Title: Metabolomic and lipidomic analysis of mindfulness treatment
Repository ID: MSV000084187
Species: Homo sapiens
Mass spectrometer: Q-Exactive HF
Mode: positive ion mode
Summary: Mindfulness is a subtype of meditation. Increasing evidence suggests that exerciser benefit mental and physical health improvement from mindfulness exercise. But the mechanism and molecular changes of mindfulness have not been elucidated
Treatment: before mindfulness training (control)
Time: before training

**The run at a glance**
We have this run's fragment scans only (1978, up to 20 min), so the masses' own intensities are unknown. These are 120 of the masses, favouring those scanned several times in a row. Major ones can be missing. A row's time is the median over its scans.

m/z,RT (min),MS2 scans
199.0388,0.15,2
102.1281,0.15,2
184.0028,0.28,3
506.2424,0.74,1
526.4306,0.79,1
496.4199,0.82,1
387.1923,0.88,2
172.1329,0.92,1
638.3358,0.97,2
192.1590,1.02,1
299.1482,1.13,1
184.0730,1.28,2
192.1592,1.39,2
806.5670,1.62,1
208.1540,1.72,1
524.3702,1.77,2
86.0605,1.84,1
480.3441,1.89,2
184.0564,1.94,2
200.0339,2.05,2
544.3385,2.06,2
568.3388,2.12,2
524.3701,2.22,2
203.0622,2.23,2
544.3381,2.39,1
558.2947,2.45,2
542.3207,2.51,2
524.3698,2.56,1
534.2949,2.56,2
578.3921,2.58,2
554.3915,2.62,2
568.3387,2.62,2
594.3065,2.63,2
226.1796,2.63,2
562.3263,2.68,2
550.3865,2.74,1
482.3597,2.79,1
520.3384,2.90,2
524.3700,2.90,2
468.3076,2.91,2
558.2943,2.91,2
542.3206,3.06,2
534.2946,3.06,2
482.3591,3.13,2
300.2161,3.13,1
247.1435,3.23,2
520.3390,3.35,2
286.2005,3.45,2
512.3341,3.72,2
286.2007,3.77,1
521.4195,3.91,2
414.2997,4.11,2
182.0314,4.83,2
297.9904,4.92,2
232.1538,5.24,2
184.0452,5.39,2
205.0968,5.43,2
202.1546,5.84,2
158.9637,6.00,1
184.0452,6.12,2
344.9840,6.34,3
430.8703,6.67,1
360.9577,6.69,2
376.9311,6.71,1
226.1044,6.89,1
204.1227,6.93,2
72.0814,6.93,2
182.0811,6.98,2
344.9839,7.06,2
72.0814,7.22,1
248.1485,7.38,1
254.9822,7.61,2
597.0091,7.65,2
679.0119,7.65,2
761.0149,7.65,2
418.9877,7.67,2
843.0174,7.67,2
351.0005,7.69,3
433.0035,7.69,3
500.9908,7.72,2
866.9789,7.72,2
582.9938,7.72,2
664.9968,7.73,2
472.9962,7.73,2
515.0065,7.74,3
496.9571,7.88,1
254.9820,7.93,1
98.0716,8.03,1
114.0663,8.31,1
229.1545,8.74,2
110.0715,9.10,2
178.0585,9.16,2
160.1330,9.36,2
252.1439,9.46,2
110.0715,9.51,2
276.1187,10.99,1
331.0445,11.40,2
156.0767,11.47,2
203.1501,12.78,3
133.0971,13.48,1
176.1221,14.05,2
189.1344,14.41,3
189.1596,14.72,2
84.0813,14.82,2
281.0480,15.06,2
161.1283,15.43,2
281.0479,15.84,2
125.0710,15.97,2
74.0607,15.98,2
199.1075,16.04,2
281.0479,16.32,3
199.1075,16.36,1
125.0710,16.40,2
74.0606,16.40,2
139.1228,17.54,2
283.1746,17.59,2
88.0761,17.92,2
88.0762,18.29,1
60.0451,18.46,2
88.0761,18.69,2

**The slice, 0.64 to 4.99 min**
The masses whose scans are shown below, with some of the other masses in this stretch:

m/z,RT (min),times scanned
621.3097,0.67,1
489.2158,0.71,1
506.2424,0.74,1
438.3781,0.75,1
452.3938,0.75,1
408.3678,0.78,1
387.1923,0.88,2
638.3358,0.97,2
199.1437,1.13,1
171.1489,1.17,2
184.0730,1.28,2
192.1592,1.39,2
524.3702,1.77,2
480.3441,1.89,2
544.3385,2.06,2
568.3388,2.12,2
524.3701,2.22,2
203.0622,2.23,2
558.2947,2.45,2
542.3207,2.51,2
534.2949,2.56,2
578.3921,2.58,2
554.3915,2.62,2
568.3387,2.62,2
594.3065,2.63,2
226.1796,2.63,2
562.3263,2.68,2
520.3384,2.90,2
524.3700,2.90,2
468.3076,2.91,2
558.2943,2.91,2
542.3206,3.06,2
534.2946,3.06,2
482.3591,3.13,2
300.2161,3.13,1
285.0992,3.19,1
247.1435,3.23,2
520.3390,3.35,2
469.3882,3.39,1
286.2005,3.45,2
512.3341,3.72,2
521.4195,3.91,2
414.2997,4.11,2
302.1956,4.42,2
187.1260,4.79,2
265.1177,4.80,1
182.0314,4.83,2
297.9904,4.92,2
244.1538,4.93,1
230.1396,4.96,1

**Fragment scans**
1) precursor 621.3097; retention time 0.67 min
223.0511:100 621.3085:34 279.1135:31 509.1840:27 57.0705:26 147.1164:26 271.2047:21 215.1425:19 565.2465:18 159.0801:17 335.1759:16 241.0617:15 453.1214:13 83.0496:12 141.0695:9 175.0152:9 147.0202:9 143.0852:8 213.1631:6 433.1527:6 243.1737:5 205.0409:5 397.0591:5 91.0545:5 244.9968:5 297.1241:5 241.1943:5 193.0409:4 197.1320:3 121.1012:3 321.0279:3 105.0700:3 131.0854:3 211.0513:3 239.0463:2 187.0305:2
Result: Ion C33H51O7P2+, likely [M+H]+ of C33H50O7P2; structure open. A better scan would help confirm this.
Assigned peaks:
  57.0705: C4H9+
  83.0496: C5H7O+
  91.0545: C7H7+
  141.0695: C11H9+
  143.0852: C11H11+
  147.0202: C5H8O3P+
  147.1164: C11H15+
  159.0801: C11H11O+
  175.0152: C6H8O4P+
  223.0511: C4H17O6P2+
  279.1135: C8H25O6P2+
  335.1759: C12H33O6P2+
  621.3085: C33H51O7P2+ (precursor)

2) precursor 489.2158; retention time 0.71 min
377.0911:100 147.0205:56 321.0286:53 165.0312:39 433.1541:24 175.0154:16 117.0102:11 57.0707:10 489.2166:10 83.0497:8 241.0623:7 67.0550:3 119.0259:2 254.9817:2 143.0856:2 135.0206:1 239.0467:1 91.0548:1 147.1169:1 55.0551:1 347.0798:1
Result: Losses from the precursor: C4H8 to 433.1541. Fragments with one fitting formula: 83.0497 C5H7O+, 57.0707 C4H9+. Formula candidates: C23H39O7P2+ 0.20. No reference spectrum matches.

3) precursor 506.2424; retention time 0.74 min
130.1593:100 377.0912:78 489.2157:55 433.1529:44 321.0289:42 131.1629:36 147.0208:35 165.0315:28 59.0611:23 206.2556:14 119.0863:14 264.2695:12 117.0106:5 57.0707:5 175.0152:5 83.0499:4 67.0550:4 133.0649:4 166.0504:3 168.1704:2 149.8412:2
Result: Fragments with one fitting formula: 130.1593 C8H20N+, 119.0863 C9H11+, 59.0611 C2H7N2+, 57.0707 C4H9+. Formula: undetermined. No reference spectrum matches.

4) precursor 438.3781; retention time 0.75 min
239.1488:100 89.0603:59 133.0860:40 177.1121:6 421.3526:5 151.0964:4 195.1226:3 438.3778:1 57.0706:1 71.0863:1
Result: Ion C23H52NO6+, likely [M+NH4]+ of C23H48O6; structure open.
Possible structures for C23H48O6 [M+NH4]+ (probability):
  0.20 2-[2-[2-[2-(2-tridecoxyethoxy)ethoxy]ethoxy]ethoxy]ethanol, CCCCCCCCCCCCCOCCOCCOCCOCCOCCO
  0.11 CCCCCCCCCCCC(C)OCCOCCOCCOCCOCCO (in silico)
  0.69 none of these
Assigned peaks:
  239.1488: C10H23O6+ (loss of C13H29N)
  421.3526: C23H49O6+ (loss of NH3)
  438.3778: C23H52NO6+ (precursor)

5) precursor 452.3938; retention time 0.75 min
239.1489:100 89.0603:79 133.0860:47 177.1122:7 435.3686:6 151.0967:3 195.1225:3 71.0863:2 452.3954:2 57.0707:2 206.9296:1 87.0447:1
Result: Likely CCCCCCCCCCCCCCOCCOCCOCCOCCOCCO or a close isomer (C24H50O6, [M+NH4]+).
Assigned peaks:
  239.1489: C10H23O6+
  435.3686: C24H51O6+ (loss of NH3)
  452.3954: C24H54NO6+ (precursor)

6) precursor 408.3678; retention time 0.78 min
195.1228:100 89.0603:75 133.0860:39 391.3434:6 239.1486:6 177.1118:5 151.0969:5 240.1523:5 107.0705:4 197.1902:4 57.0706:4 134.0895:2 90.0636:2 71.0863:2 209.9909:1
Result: [M+NH4]+ of C22H46O5; a weak lead is 2-[2-[2-(2-tetradecoxyethoxy)ethoxy]ethoxy]ethanol, CCCCCCCCCCCCCCOCCOCCOCCOCCO or something close to it.
Assigned peaks:
  107.0705: C4H11O3+
  151.0969: C6H15O4+
  195.1228: C8H19O5+
  391.3434: C22H47O5+ (loss of NH3)

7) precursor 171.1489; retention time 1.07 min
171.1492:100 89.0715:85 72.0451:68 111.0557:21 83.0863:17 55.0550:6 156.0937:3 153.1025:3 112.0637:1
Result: Ion C9H19N2O+, likely [M+H]+ of C9H18N2O; structure open.
Possible structures for C9H18N2O [M+H]+ (probability):
  0.28 3-Cyclohexyl-1,1-dimethylurea, CN(C)C(=O)NC1CCCCC1
  0.72 none of these
Assigned peaks:
  55.0550: C4H7+ (loss of C5H12N2O)
  72.0451: C3H6NO+ (loss of C6H13N)
  83.0863: C6H11+ (loss of C3H8N2O)
  89.0715: C3H9N2O+ (loss of C6H10)
  171.1492: C9H19N2O+ (precursor)

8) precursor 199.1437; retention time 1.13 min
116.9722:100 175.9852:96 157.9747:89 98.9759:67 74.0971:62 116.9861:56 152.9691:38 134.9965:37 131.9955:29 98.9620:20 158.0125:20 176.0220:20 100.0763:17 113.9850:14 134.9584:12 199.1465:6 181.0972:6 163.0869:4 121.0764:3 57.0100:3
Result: Fragments with one fitting formula: 100.0763 C5H10NO+, 74.0971 C4H12N+. Formula: undetermined. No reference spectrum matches.

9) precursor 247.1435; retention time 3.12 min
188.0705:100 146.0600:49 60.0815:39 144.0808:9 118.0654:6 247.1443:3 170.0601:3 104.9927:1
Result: Neutral formula C14H18N2O2 ([M+H]+); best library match Hypaphorine, SMILES C[N+](C)(C)C(Cc1c[nH]c2ccccc12)C(=O)[O-].
Assigned peaks:
  60.0815: C3H10N+ protonated trimethylamine
  118.0654: C8H8N+ from *c1c[nH]c2ccccc12
  144.0808: C10H10N+ (loss of C4H9NO2)
  146.0600: C9H8NO+ (loss of C5H11NO)
  170.0601: C11H8NO+
  188.0705: C11H10NO2+ (loss of C3H9N)
  247.1443: C14H19N2O2+ (precursor)

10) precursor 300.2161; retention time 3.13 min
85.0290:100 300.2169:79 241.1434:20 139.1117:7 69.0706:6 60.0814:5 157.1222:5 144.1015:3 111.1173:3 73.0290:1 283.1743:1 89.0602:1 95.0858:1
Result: CAR 9:1, C16H29NO4, [M+H]+; acylcarnitine by its class-specific fragments.
Assigned peaks:
  60.0814: C3H10N+
  69.0706: C5H9+
  85.0290: C4H5O2+
  139.1117: C9H15O+ (loss of C7H15NO3)
  157.1222: C9H17O2+ (loss of C7H13NO2)
  241.1434: C13H21O4+ (loss of C3H9N)
  300.2169: C16H30NO4+ (precursor)

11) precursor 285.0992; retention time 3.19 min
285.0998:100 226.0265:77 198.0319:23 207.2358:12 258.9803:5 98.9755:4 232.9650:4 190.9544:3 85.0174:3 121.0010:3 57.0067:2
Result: Comes out with scan 9, and together they fit one molecule, C14H18N2O2, as [M+H]+ there and [M+K]+ here. The ion is then C14H18KN2O2+.
Assigned peaks:
  198.0319: C10H9KNO+ (loss of C4H9NO)
  226.0265: C11H9KNO2+ (loss of C3H9N)
  285.0998: C14H18KN2O2+ (precursor)

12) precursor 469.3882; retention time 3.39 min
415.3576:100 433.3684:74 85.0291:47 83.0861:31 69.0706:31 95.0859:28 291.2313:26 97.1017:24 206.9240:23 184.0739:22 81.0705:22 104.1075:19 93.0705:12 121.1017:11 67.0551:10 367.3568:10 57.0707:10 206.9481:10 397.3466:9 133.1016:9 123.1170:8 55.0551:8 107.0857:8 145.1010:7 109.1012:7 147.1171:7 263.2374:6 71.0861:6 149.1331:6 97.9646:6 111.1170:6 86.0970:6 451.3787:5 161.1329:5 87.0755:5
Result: Best formula C28H52O5 as [M+H]+; not identified further.
Assigned peaks:
  55.0551: C4H7+
  57.0707: C4H9+
  67.0551: C5H7+
  69.0706: C5H9+
  71.0861: C5H11+
  81.0705: C6H9+
  83.0861: C6H11+
  85.0291: C4H5O2+
  93.0705: C7H9+
  95.0859: C7H11+
  97.1017: C7H13+
  107.0857: C8H11+
  109.1012: C8H13+
  111.1170: C8H15+
  121.1017: C9H13+
  123.1170: C9H15+
  133.1016: C10H13+
  145.1010: C11H13+
  147.1171: C11H15+
  149.1331: C11H17+
  161.1329: C12H17+
  263.2374: C18H31O+
  367.3568: C24H47O2+ (loss of C4H6O3)
  397.3466: C28H45O+
  415.3576: C28H47O2+ (loss of 3 H2O)
  433.3684: C28H49O3+ (loss of 2 H2O)
  451.3787: C28H51O4+ (loss of H2O)

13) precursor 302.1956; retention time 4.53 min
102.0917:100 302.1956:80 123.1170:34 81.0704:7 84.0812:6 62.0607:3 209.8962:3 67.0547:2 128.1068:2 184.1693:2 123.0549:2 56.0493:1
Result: Ion C15H28NO5+, likely [M+H]+ of C15H27NO5; structure open.
Possible structures for C15H27NO5 [M+H]+ (probability):
  0.60 CC1(C)CC(OC(=O)CCC(=O)O)CC(C)(C)N1CCO
  0.05 CC1(C)CC(O)CC(C)(C)N1CCOC(=O)CCC(=O)O
  0.04 CCON1C(C)(C)CC(OC(=O)CCC(=O)O)CC1(C)C
  0.03 CC(O)N1C(C)(C)CC(OC(=O)CCC(=O)O)CC1(C)C
  0.28 none of these
Assigned peaks:
  81.0704: C6H9+
  84.0812: C5H10N+
  102.0917: C5H12NO+
  123.1170: C9H15+ (loss of C6H13NO5)
  302.1956: C15H28NO5+ (precursor)

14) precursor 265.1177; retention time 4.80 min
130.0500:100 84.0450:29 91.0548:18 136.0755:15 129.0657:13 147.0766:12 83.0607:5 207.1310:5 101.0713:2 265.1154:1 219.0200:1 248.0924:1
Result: Putatively Phenylacetylglutamine (C13H16N2O4, [M+H]+): N=C(O)CCC(N=C(O)Cc1ccccc1)C(=O)O.
Assigned peaks:
  83.0607: C4H7N2+ (loss of C9H10O4)
  84.0450: C4H6NO+ (loss of C9H11NO3)
  91.0548: C7H7+ benzyl/tropylium
  101.0713: C4H9N2O+ (loss of C9H8O3)
  129.0657: C5H9N2O2+ (loss of C8H8O2)
  130.0500: C5H8NO3+ from *C(CCC(=N)O)C(=O)O
  136.0755: C8H10NO+ from *N=C(O)Cc1ccccc1
  147.0766: C5H11N2O3+ (loss of C8H6O)
  248.0924: C13H14NO4+ (loss of NH3)

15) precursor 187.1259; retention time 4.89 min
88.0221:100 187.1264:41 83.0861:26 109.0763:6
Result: Ion C9H19N2S+, likely [M+H]+ of C9H18N2S; structure open.
Possible structures for C9H18N2S [M+H]+ (probability):
  0.23 3-cyclohexyl-1,1-dimethylthiourea, CN(C)C(=S)NC1CCCCC1
  0.04 N,4-diethyl-4-methyl-1,3-thiazinan-2-imine, CCN=C1NC(C)(CC)CCS1
  0.73 none of these
Assigned peaks:
  83.0861: C6H11+ (loss of C3H8N2S)
  88.0221: C3H6NS+ (loss of C6H13N)
  109.0763: C6H9N2+
  187.1264: C9H19N2S+ (precursor)

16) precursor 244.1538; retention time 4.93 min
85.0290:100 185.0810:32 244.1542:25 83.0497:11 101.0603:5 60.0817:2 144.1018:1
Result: C12H22NO4, seen as [M]+: CAR 5:1. The chain is known only by its carbons and double bonds.
Assigned peaks:
  60.0817: C3H10N+ (loss of C9H12O4)
  83.0497: C5H7O+ (loss of C7H15NO3)
  85.0290: C4H5O2+ (loss of C8H17NO2)
  101.0603: C5H9O2+ (loss of C7H13NO2)
  144.1018: C7H14NO2+ (loss of C5H8O2)
  185.0810: C9H13O4+ (loss of C3H9N)
  244.1542: C12H22NO4+ (precursor)

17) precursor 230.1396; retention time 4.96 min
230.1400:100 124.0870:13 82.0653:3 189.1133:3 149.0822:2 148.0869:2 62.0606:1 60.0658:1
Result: Composition C12H16N5+; not identified further.
Assigned peaks:
  82.0653: C5H8N+ (loss of C7H8N4)
  124.0870: C6H10N3+ (loss of C6H6N2)
  148.0869: C8H10N3+ (loss of C4H6N2)
  149.0822: C7H9N4+ (loss of C5H7N)
  189.1133: C10H13N4+ (loss of C2H3N)
  230.1400: C12H16N5+ (precursor)

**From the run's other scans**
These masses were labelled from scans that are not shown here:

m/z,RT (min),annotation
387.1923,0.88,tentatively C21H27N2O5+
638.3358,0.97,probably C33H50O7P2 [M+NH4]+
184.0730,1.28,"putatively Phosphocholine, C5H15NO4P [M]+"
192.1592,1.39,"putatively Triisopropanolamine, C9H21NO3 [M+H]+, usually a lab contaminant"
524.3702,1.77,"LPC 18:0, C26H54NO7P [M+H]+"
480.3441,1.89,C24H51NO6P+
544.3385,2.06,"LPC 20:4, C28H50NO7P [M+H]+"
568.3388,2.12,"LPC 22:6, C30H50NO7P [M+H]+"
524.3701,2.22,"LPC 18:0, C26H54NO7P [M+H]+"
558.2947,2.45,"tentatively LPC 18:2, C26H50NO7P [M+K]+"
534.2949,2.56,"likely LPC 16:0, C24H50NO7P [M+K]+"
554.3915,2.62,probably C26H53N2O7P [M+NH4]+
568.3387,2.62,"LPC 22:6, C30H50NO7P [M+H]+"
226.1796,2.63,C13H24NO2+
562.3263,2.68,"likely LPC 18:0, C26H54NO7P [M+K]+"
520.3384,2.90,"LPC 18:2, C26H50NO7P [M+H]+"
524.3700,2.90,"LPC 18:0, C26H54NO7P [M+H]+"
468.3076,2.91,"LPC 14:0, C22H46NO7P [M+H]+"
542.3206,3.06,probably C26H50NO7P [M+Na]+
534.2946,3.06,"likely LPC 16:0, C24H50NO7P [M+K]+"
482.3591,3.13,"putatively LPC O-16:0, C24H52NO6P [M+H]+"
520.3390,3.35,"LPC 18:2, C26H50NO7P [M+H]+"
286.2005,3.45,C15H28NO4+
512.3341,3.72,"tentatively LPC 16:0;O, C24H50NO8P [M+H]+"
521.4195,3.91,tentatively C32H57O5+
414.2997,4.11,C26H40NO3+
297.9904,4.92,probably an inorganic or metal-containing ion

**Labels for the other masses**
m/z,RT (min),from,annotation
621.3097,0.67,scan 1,probably C33H50O7P2 [M+H]+
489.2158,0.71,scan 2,unknown
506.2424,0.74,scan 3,unknown
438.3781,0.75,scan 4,"probably C23H48O6 [M+NH4]+, in a PEG-type series, so probably a contaminant"
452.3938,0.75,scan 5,"likely CCCCCCCCCCCCCCOCCOCCOCCOCCOCCO or an isomer, C24H50O6 [M+NH4]+, usually a lab contaminant"
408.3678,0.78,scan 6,"tentatively 2-[2-[2-(2-tetradecoxyethoxy)ethoxy]ethoxy]ethanol or an isomer, C22H46O5 [M+NH4]+, usually a lab contaminant"
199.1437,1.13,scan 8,unknown
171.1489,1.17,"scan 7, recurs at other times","probably C9H18N2O [M+H]+ (perhaps background, or a peak's tail)"
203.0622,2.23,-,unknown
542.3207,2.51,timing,probably [M+Na]+ of the molecule that gives 558.2947 (tentatively LPC 18:2)
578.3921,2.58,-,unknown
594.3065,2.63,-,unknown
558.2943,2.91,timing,probably [M+K]+ of the molecule that gives 520.3384 (LPC 18:2)
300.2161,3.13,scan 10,"CAR 9:1, C16H29NO4 [M+H]+"
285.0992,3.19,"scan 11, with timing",probably [M+K]+ of the molecule that gives 247.1435 (putatively Hypaphorine)
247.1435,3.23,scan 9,"putatively Hypaphorine, C14H18N2O2 [M+H]+"
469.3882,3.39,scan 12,probably C28H52O5 [M+H]+
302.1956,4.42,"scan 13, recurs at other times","probably C15H27NO5 [M+H]+ (perhaps background, or a peak's tail)"
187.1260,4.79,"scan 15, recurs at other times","probably C9H18N2S [M+H]+ (perhaps background, or a peak's tail)"
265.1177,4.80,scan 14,"putatively Phenylacetylglutamine, C13H16N2O4 [M+H]+"
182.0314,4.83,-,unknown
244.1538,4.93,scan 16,"putatively CAR 5:1, C12H22NO4 [M]+"
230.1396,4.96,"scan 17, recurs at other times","C12H16N5+ (perhaps background, or a peak's tail)"

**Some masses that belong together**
- At 2.45 min, 2 masses probably come from one molecule, tentatively LPC 18:2 (C26H50NO7P): 558.2947 [M+K]+ and 542.3207 [M+Na]+.
- At 2.90 min, 2 masses probably come from one molecule, LPC 18:2 (C26H50NO7P): 520.3384 [M+H]+ and 558.2943 [M+K]+.
- At 3.23 min, 2 masses probably come from one molecule, putatively Hypaphorine (C14H18N2O2): 247.1435 [M+H]+ and 285.0992 [M+K]+.